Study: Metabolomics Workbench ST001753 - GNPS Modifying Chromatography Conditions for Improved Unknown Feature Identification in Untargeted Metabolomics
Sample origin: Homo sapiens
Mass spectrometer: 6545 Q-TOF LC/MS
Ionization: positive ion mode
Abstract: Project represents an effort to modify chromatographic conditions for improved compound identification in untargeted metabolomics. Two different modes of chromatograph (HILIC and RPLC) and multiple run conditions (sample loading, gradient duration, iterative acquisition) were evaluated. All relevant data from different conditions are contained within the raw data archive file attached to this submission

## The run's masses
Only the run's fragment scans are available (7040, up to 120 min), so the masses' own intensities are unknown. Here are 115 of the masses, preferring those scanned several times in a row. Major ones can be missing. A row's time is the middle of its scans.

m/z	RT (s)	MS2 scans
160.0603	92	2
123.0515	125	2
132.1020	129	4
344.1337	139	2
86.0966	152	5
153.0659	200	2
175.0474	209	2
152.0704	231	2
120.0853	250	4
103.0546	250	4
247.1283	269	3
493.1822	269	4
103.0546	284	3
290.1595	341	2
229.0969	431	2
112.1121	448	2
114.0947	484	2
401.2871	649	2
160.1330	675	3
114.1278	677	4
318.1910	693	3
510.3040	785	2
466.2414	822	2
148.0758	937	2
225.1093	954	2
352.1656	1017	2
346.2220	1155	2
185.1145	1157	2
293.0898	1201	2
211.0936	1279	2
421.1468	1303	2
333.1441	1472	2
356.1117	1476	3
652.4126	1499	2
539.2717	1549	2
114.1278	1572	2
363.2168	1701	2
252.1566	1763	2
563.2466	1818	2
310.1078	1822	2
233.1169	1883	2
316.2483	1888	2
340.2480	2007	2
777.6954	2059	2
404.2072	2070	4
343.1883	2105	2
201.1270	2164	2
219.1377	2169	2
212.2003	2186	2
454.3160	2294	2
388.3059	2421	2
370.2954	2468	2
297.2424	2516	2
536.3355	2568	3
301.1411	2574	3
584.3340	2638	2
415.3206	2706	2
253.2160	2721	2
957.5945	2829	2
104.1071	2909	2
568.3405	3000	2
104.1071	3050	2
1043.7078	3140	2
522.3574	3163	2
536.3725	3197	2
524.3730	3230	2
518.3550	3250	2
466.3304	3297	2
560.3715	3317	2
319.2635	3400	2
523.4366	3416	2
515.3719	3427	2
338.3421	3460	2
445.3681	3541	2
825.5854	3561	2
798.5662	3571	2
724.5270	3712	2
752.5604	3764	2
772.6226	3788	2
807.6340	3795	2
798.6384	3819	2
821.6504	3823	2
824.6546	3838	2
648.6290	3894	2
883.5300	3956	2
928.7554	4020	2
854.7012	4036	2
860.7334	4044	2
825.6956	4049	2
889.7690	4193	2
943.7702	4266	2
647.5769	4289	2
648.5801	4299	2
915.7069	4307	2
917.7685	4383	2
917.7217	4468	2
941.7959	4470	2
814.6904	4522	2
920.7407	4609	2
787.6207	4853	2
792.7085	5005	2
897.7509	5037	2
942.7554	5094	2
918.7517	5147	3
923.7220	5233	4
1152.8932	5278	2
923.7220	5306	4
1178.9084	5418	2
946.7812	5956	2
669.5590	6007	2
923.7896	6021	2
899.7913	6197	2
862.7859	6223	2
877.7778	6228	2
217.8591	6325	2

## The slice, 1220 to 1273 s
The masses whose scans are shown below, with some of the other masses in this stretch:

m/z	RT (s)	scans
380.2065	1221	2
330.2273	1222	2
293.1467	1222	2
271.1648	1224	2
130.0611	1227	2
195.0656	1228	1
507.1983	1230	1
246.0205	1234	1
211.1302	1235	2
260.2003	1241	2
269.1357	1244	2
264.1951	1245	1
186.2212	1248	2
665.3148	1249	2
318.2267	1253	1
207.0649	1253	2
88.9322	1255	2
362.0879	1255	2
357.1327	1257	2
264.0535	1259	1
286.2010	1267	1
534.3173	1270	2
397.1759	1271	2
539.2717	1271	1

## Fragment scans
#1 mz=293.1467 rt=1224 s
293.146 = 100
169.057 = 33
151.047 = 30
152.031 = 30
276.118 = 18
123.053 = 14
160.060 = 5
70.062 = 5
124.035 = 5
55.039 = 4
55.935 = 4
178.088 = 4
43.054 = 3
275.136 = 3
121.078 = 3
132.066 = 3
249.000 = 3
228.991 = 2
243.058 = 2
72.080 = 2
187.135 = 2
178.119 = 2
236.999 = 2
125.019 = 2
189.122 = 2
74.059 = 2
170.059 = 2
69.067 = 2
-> Tentatively the lipid FA 8:1 amide of glutamine (C13H22N2O4, [M+Na]+).
Peak formulas, by exact mass:
- m/z 43.054 C3H7+
- m/z 74.059 C3H8NO+
- m/z 123.053 C4H8N2NaO+
- m/z 132.066 C5H10NO3+
- m/z 151.047 C5H8N2NaO2+
- m/z 152.031 C5H7NNaO3+
- m/z 160.060 C6H10NO4+
- m/z 169.057 C5H10N2NaO3+
- m/z 178.119 C9H17NNaO+
- m/z 189.122 C8H17N2O3+
- m/z 275.136 C13H20N2NaO3+ (loss of H2O)
- m/z 293.146 C13H22N2NaO4+ (precursor)

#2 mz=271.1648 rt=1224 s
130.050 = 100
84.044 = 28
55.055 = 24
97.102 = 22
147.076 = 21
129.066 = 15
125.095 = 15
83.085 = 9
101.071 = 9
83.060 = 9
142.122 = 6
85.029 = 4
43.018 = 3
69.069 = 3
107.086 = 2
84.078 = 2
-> Comes out with scan 1, and the two masses fit one molecule, C13H22N2O4, as [M+Na]+ there and [M+H]+ here. The ion is then C13H23N2O4+.
Peak formulas, by exact mass:
- m/z 55.055 C4H7+
- m/z 83.060 C4H7N2+
- m/z 83.085 C6H11+
- m/z 84.044 C4H6NO+
- m/z 97.102 C7H13+
- m/z 101.071 C4H9N2O+
- m/z 125.095 C8H13O+
- m/z 129.066 C5H9N2O2+
- m/z 130.050 C5H8NO3+
- m/z 142.122 C8H16NO+
- m/z 147.076 C5H11N2O3+

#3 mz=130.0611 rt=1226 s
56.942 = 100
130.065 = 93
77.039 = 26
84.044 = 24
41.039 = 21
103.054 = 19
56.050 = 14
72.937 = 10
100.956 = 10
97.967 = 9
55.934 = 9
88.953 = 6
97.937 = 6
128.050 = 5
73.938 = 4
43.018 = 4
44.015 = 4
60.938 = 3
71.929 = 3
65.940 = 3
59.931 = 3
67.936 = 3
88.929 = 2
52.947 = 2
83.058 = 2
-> Small ions: 84.044 C4H6NO+, 77.039 C6H5+, 56.050 C3H6N+, 41.039 C3H5+. No confident formula. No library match.

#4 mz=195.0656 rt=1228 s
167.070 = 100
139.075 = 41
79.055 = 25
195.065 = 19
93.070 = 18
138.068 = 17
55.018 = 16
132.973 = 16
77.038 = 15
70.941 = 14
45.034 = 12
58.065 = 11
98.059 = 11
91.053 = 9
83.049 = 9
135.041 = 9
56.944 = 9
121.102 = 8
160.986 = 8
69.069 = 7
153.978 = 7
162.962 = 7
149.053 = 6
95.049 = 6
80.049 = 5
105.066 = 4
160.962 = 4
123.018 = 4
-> The ion is C10H11O4+.
Peak formulas, by exact mass:
- m/z 45.034 C2H5O+
- m/z 55.018 C3H3O+
- m/z 77.038 C6H5+
- m/z 79.055 C6H7+
- m/z 83.049 C5H7O+
- m/z 93.070 C7H9+
- m/z 95.049 C6H7O+
- m/z 138.068 C8H10O2+•
- m/z 139.075 C8H11O2+ (loss of C2O2)
- m/z 167.070 C9H11O3+ (loss of CO)
- m/z 195.065 C10H11O4+ (precursor)

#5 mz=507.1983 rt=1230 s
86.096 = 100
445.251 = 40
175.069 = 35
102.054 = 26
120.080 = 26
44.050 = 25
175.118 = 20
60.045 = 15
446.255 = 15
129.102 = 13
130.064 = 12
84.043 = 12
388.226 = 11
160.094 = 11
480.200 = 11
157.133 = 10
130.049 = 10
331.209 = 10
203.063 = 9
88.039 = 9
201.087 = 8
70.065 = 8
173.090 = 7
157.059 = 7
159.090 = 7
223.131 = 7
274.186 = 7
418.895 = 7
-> Small ions: 157.133 C8H17N2O+, 130.049 C5H8NO3+, 102.054 C4H8NO2+, 88.039 C3H6NO2+, 86.096 C5H12N+, 84.043 C4H6NO+, 70.065 C4H8N+, 60.045 C2H6NO+. No confident formula. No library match.

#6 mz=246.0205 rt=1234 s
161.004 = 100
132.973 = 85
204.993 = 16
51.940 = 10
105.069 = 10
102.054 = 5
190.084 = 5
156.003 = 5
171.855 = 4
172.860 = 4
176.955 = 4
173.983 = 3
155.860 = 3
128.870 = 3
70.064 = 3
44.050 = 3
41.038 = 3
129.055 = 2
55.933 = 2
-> No confident formula. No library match.

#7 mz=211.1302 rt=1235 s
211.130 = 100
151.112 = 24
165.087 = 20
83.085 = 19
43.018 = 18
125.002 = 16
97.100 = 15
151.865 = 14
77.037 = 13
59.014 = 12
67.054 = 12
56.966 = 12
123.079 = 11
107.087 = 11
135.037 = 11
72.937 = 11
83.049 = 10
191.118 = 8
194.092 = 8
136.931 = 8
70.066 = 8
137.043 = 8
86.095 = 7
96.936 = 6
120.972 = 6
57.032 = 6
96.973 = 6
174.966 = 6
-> Precursor loses C2H6O to 165.087. Small ions: 83.085 C6H11+, 43.018 C2H3O+. No confident formula. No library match.

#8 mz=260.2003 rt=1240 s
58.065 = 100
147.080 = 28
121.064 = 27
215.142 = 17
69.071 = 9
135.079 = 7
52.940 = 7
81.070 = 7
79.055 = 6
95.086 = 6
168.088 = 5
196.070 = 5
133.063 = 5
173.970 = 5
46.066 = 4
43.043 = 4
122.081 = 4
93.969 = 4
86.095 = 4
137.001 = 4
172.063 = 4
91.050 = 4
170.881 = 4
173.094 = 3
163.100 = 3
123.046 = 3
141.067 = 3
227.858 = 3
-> The ion is C17H26NO+. A better scan would help confirm this.
Peak formulas, by exact mass:
- m/z 46.066 C2H8N+
- m/z 58.065 C3H8N+
- m/z 79.055 C6H7+
- m/z 81.070 C6H9+
- m/z 121.064 C8H9O+
- m/z 135.079 C9H11O+
- m/z 147.080 C10H11O+
- m/z 215.142 C15H19O+ (loss of C2H7N)

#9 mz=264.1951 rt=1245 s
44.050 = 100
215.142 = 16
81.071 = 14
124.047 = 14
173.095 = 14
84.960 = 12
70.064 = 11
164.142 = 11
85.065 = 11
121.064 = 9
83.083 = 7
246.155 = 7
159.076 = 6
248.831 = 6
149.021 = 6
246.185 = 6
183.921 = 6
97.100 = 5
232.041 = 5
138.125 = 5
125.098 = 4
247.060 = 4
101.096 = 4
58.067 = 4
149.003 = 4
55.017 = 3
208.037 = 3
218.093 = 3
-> Best ion formula, uncertain: C16H26NO2+.
Peak formulas, by exact mass:
- m/z 44.050 C2H6N+
- m/z 70.064 C4H8N+
- m/z 85.065 C5H9O+
- m/z 101.096 C6H13O+
- m/z 121.064 C8H9O+
- m/z 215.142 C15H19O+
- m/z 246.185 C16H24NO+ (loss of H2O)

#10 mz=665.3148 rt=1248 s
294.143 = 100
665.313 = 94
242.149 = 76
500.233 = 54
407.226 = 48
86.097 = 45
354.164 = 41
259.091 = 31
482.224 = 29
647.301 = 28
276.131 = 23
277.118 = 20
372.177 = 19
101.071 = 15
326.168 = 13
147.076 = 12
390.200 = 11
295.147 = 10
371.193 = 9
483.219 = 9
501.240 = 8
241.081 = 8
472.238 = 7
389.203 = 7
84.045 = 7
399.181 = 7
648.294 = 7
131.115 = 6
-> Ion C30H45N6O11+, likely [M+H]+ of C30H44N6O11; structure open. Class: Carboxylic acids and derivatives.
Chance of each structure for C30H44N6O11 [M+H]+:
- CC(C)CC(NC(=O)C(CCC(=O)O)NC(=O)C(N)CCC(=O)O)C(=O)NC(CCC(N)=O)C(=O)NC(Cc1ccccc1)C(=O)O (in silico) (22%)
- not listed (78%)
Peak formulas, by exact mass:
- m/z 84.045 C4H6NO+
- m/z 86.097 C5H12N+
- m/z 101.071 C4H9N2O+
- m/z 147.076 C5H11N2O3+
- m/z 241.081 C10H13N2O5+
- m/z 242.149 C11H20N3O3+
- m/z 259.091 C8H13N5O5+•
- m/z 354.164 C16H24N3O6+
- m/z 371.193 C16H27N4O6+
- m/z 372.177 C16H26N3O7+
- m/z 389.203 C16H29N4O7+
- m/z 399.181 C12H27N6O9+
- m/z 472.238 C20H34N5O8+
- m/z 482.224 C21H32N5O8+
- m/z 500.233 C21H34N5O9+
- m/z 647.301 C30H43N6O10+ (loss of H2O)
- m/z 665.313 C30H45N6O11+ (precursor)

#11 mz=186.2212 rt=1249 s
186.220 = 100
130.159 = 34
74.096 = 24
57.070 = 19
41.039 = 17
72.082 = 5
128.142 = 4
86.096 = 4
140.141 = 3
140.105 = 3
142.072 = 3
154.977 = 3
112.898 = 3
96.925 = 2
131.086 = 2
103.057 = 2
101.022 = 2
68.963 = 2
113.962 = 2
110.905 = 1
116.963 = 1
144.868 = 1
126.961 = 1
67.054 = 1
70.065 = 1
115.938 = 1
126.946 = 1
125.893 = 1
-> Best ion formula, uncertain: C12H28N+. This spectrum alone may not be enough to confirm it.
Peak formulas, by exact mass:
- m/z 41.039 C3H5+
- m/z 57.070 C4H9+
- m/z 72.082 C4H10N+
- m/z 74.096 C4H12N+
- m/z 86.096 C5H12N+
- m/z 128.142 C8H18N+ (loss of C4H10)
- m/z 130.159 C8H20N+ (loss of C4H8)
- m/z 186.220 C12H28N+ (precursor)

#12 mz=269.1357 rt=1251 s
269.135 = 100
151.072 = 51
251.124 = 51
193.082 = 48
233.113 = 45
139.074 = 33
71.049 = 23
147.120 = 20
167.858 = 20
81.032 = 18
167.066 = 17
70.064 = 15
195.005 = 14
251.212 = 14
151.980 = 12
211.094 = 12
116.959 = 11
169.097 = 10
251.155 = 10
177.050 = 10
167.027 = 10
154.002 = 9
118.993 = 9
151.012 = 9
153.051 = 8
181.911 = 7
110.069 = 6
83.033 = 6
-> Precursor loses H2O to 251.124, 2 H2O to 233.113. Small ions: 71.049 C4H7O+. No confident formula. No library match.

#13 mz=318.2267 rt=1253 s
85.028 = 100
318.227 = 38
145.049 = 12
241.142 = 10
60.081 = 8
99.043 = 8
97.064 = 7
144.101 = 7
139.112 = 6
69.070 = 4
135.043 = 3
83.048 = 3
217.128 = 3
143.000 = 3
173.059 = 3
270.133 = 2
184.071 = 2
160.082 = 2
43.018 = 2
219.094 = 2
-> Fragments are those of a acylcarnitine. Mass fits CAR 9:0;O, C16H31NO5, as [M+H]+.
Peak formulas, by exact mass:
- m/z 60.081 C3H10N+
- m/z 85.028 C4H5O2+
- m/z 97.064 C6H9O+
- m/z 99.043 C5H7O2+
- m/z 139.112 C9H15O+
- m/z 144.101 C7H14NO2+
- m/z 145.049 C6H9O4+
- m/z 241.142 C13H21O4+
- m/z 318.227 C16H32NO5+ (precursor)

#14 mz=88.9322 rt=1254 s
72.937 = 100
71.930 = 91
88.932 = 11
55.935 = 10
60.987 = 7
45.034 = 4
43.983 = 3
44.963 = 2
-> Likely inorganic or metal-containing ion.

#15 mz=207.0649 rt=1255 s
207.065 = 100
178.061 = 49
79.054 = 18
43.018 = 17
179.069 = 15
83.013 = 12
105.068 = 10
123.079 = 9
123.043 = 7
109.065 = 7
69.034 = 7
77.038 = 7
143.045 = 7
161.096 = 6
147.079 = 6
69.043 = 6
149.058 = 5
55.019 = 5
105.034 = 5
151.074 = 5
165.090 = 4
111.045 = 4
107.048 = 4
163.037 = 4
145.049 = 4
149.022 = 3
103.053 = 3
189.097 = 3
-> Best ion formula, uncertain: C11H11O4+. This spectrum alone may not be enough to confirm it.

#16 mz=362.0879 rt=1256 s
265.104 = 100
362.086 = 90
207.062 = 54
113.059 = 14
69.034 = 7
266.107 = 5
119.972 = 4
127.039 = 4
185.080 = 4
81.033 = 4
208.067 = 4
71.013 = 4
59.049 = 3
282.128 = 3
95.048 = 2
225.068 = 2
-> topiramate, C12H21NO8S, [M+Na]+, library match (level 2). SMILES CC1(C)OC2COC3(COS(N)(=O)=O)OC(C)(C)OC3C2O1 Isomers are not excluded. (Dioxolopyrans).
Peak formulas, by exact mass:
- m/z 59.049 C3H7O+
- m/z 69.034 C4H5O+
- m/z 71.013 C3H3O2+
- m/z 81.033 C5H5O+
- m/z 95.048 C6H7O+
- m/z 113.059 C6H9O2+
- m/z 127.039 C6H7O3+
- m/z 185.080 C9H13O4+
- m/z 207.062 C9H12NaO4+
- m/z 265.104 C12H18NaO5+ (loss of H3NO3S)
- m/z 362.086 C12H21NNaO8S+ (precursor)

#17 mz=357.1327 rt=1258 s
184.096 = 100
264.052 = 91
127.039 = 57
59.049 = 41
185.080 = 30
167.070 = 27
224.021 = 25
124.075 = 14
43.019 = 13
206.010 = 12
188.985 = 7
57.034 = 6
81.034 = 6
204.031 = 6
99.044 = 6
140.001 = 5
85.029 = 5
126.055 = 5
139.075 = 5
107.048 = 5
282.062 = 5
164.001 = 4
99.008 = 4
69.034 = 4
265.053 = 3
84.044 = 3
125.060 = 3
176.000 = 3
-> Comes out with scan 16, and the two masses fit one molecule, C12H21NO8S, as [M+Na]+ there and [M+NH4]+ here. [M+NH4]+, C12H21NO8S, CC1(C)OC2COC3(COS(N)(=O)=O)OC(C)(C)OC3C2O1, topiramate [level 2] Regioisomers cannot be ruled out by MS2. Class: Organoheterocyclic compounds > Dioxolopyrans.
Peak formulas, by exact mass:
- m/z 57.034 C3H5O+
- m/z 59.049 C3H7O+
- m/z 69.034 C4H5O+
- m/z 81.034 C5H5O+
- m/z 84.044 C4H6NO+
- m/z 99.008 C4H3O3+
- m/z 99.044 C5H7O2+
- m/z 107.048 C7H7O+
- m/z 124.075 C7H10NO+
- m/z 125.060 C7H9O2+
- m/z 126.055 C6H8NO2+
- m/z 127.039 C6H7O3+
- m/z 140.001 C2H6NO4S+
- m/z 164.001 C4H6NO4S+
- m/z 167.070 C9H11O3+
- m/z 176.000 C5H6NO4S+
- m/z 184.096 C9H14NO3+
- m/z 185.080 C9H13O4+
- m/z 188.985 C6H5O5S+
- m/z 224.021 C6H10NO6S+
- m/z 264.052 C9H14NO6S+
- m/z 282.062 C9H16NO7S+ (loss of C3H9NO)

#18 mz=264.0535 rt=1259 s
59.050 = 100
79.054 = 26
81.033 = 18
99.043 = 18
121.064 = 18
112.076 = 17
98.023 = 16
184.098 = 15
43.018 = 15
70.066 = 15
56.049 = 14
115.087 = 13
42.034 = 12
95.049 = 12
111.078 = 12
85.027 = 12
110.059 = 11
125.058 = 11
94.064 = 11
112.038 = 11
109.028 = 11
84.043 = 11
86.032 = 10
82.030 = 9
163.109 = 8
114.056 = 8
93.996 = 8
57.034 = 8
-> Small ions: 112.076 C6H10NO+, 98.023 C4H4NO2+, 95.049 C6H7O+, 94.064 C6H8N+, 79.054 C6H7+, 59.050 C3H7O+, 56.049 C3H6N+, 43.018 C2H3O+, 42.034 C2H4N+. No confident formula. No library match.

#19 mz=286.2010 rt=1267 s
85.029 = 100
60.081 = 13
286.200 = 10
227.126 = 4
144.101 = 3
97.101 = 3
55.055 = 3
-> The ion is C15H28NO4+. Class: Fatty Acyls.
Peak formulas, by exact mass:
- m/z 60.081 C3H10N+
- m/z 85.029 C4H5O2+
- m/z 227.126 C12H19O4+ (loss of C3H9N)
- m/z 286.200 C15H28NO4+ (precursor)

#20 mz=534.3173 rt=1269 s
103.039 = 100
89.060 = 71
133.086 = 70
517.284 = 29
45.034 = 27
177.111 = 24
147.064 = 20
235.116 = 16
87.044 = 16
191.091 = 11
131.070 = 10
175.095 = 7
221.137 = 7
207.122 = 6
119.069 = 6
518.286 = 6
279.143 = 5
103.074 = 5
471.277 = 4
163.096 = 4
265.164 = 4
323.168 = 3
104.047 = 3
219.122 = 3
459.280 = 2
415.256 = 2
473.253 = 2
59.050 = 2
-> Small ions: 133.086 C6H13O3+, 131.070 C6H11O3+, 103.039 C4H7O3+, 89.060 C4H9O2+, 87.044 C4H7O2+, 45.034 C2H5O+. Ranked ion formulas (unconfirmed): C28H44N3O7+, score 0.27. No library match.

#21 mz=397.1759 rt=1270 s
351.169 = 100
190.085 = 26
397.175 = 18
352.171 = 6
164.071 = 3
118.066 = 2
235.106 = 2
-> Benazeprilat, O=C(O)CN1C(=O)C(NC(CCc2ccccc2)C(=O)O)CCc2ccccc21 or a close isomer (C22H24N2O5, [M+H]+). Class: Carboxylic acids and derivatives.
Peak formulas, by exact mass:
- m/z 190.085 C11H12NO2+
- m/z 351.169 C21H23N2O3+ (loss of CH2O2)
- m/z 397.175 C22H25N2O5+ (precursor)

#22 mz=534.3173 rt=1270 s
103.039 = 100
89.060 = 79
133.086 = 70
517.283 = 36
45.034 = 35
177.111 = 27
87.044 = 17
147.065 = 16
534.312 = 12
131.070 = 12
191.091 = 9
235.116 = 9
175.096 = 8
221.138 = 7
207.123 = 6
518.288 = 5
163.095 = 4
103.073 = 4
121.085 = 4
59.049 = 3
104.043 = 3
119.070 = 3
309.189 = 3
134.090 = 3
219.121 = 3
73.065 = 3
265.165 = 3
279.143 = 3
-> Small ions: 133.086 C6H13O3+, 131.070 C6H11O3+, 103.039 C4H7O3+, 89.060 C4H9O2+, 87.044 C4H7O2+, 45.034 C2H5O+. Ranked ion formulas (unconfirmed): C28H44N3O7+, score 0.32; C26H49NO8P+, score 0.22. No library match.

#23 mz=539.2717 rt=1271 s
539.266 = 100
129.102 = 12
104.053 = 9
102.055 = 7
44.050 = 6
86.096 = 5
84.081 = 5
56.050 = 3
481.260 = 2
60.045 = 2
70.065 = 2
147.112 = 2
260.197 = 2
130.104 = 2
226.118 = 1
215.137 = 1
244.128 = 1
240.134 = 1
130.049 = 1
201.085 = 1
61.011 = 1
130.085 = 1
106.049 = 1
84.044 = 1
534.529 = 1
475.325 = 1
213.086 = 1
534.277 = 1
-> Small ions: 147.112 C6H15N2O2+, 130.049 C5H8NO3+, 129.102 C6H13N2O+, 106.049 C3H8NO3+, 102.055 C4H8NO2+, 86.096 C5H12N+, 84.081 C5H10N+, 84.044 C4H6NO+, 70.065 C4H8N+, 60.045 C2H6NO+, 56.050 C3H6N+, 44.050 C2H6N+. No confident formula. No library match.

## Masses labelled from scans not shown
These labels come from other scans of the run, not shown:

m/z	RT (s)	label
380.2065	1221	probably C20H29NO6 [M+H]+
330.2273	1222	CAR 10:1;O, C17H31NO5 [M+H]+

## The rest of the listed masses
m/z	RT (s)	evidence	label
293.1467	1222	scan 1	tentatively FA 8:1 amide of glutamine, C13H22N2O4 [M+Na]+
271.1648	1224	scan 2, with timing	probably [M+H]+ of the molecule that gives 293.1467 (tentatively FA 8:1 amide of glutamine)
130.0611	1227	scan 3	no label
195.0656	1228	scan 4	C10H11O4+
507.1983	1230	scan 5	no label
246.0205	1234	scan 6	no label
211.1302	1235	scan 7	no label
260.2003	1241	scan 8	probably C17H26NO+
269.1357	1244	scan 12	no label
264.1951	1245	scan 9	tentatively C16H26NO2+
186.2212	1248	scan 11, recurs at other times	tentatively C12H28N+ (perhaps background, or a peak's tail)
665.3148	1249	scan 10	probably C30H44N6O11 [M+H]+
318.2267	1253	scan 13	CAR 9:0;O, C16H31NO5 [M+H]+
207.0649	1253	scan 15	tentatively C11H11O4+
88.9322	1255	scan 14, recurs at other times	probably an inorganic or metal-containing ion (perhaps background, or a peak's tail)
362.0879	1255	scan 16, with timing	probably [M+Na]+ of the molecule that gives 357.1327 (putatively topiramate or an isomer)
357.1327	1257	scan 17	putatively topiramate or an isomer, C12H21NO8S [M+NH4]+
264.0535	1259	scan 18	no label
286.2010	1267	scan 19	C15H28NO4+
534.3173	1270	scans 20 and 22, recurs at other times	no label (perhaps background, or a peak's tail)
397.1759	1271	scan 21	Benazeprilat or an isomer, C22H24N2O5 [M+H]+
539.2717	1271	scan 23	no label

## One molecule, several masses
- At 1222 s, 2 masses probably come from one molecule, tentatively FA 8:1 amide of glutamine (C13H22N2O4): 293.1467 [M+Na]+ and 271.1648 [M+H]+.
- At 1257 s, 2 masses probably come from one molecule, putatively topiramate or an isomer (C12H21NO8S): 357.1327 [M+NH4]+ and 362.0879 [M+Na]+.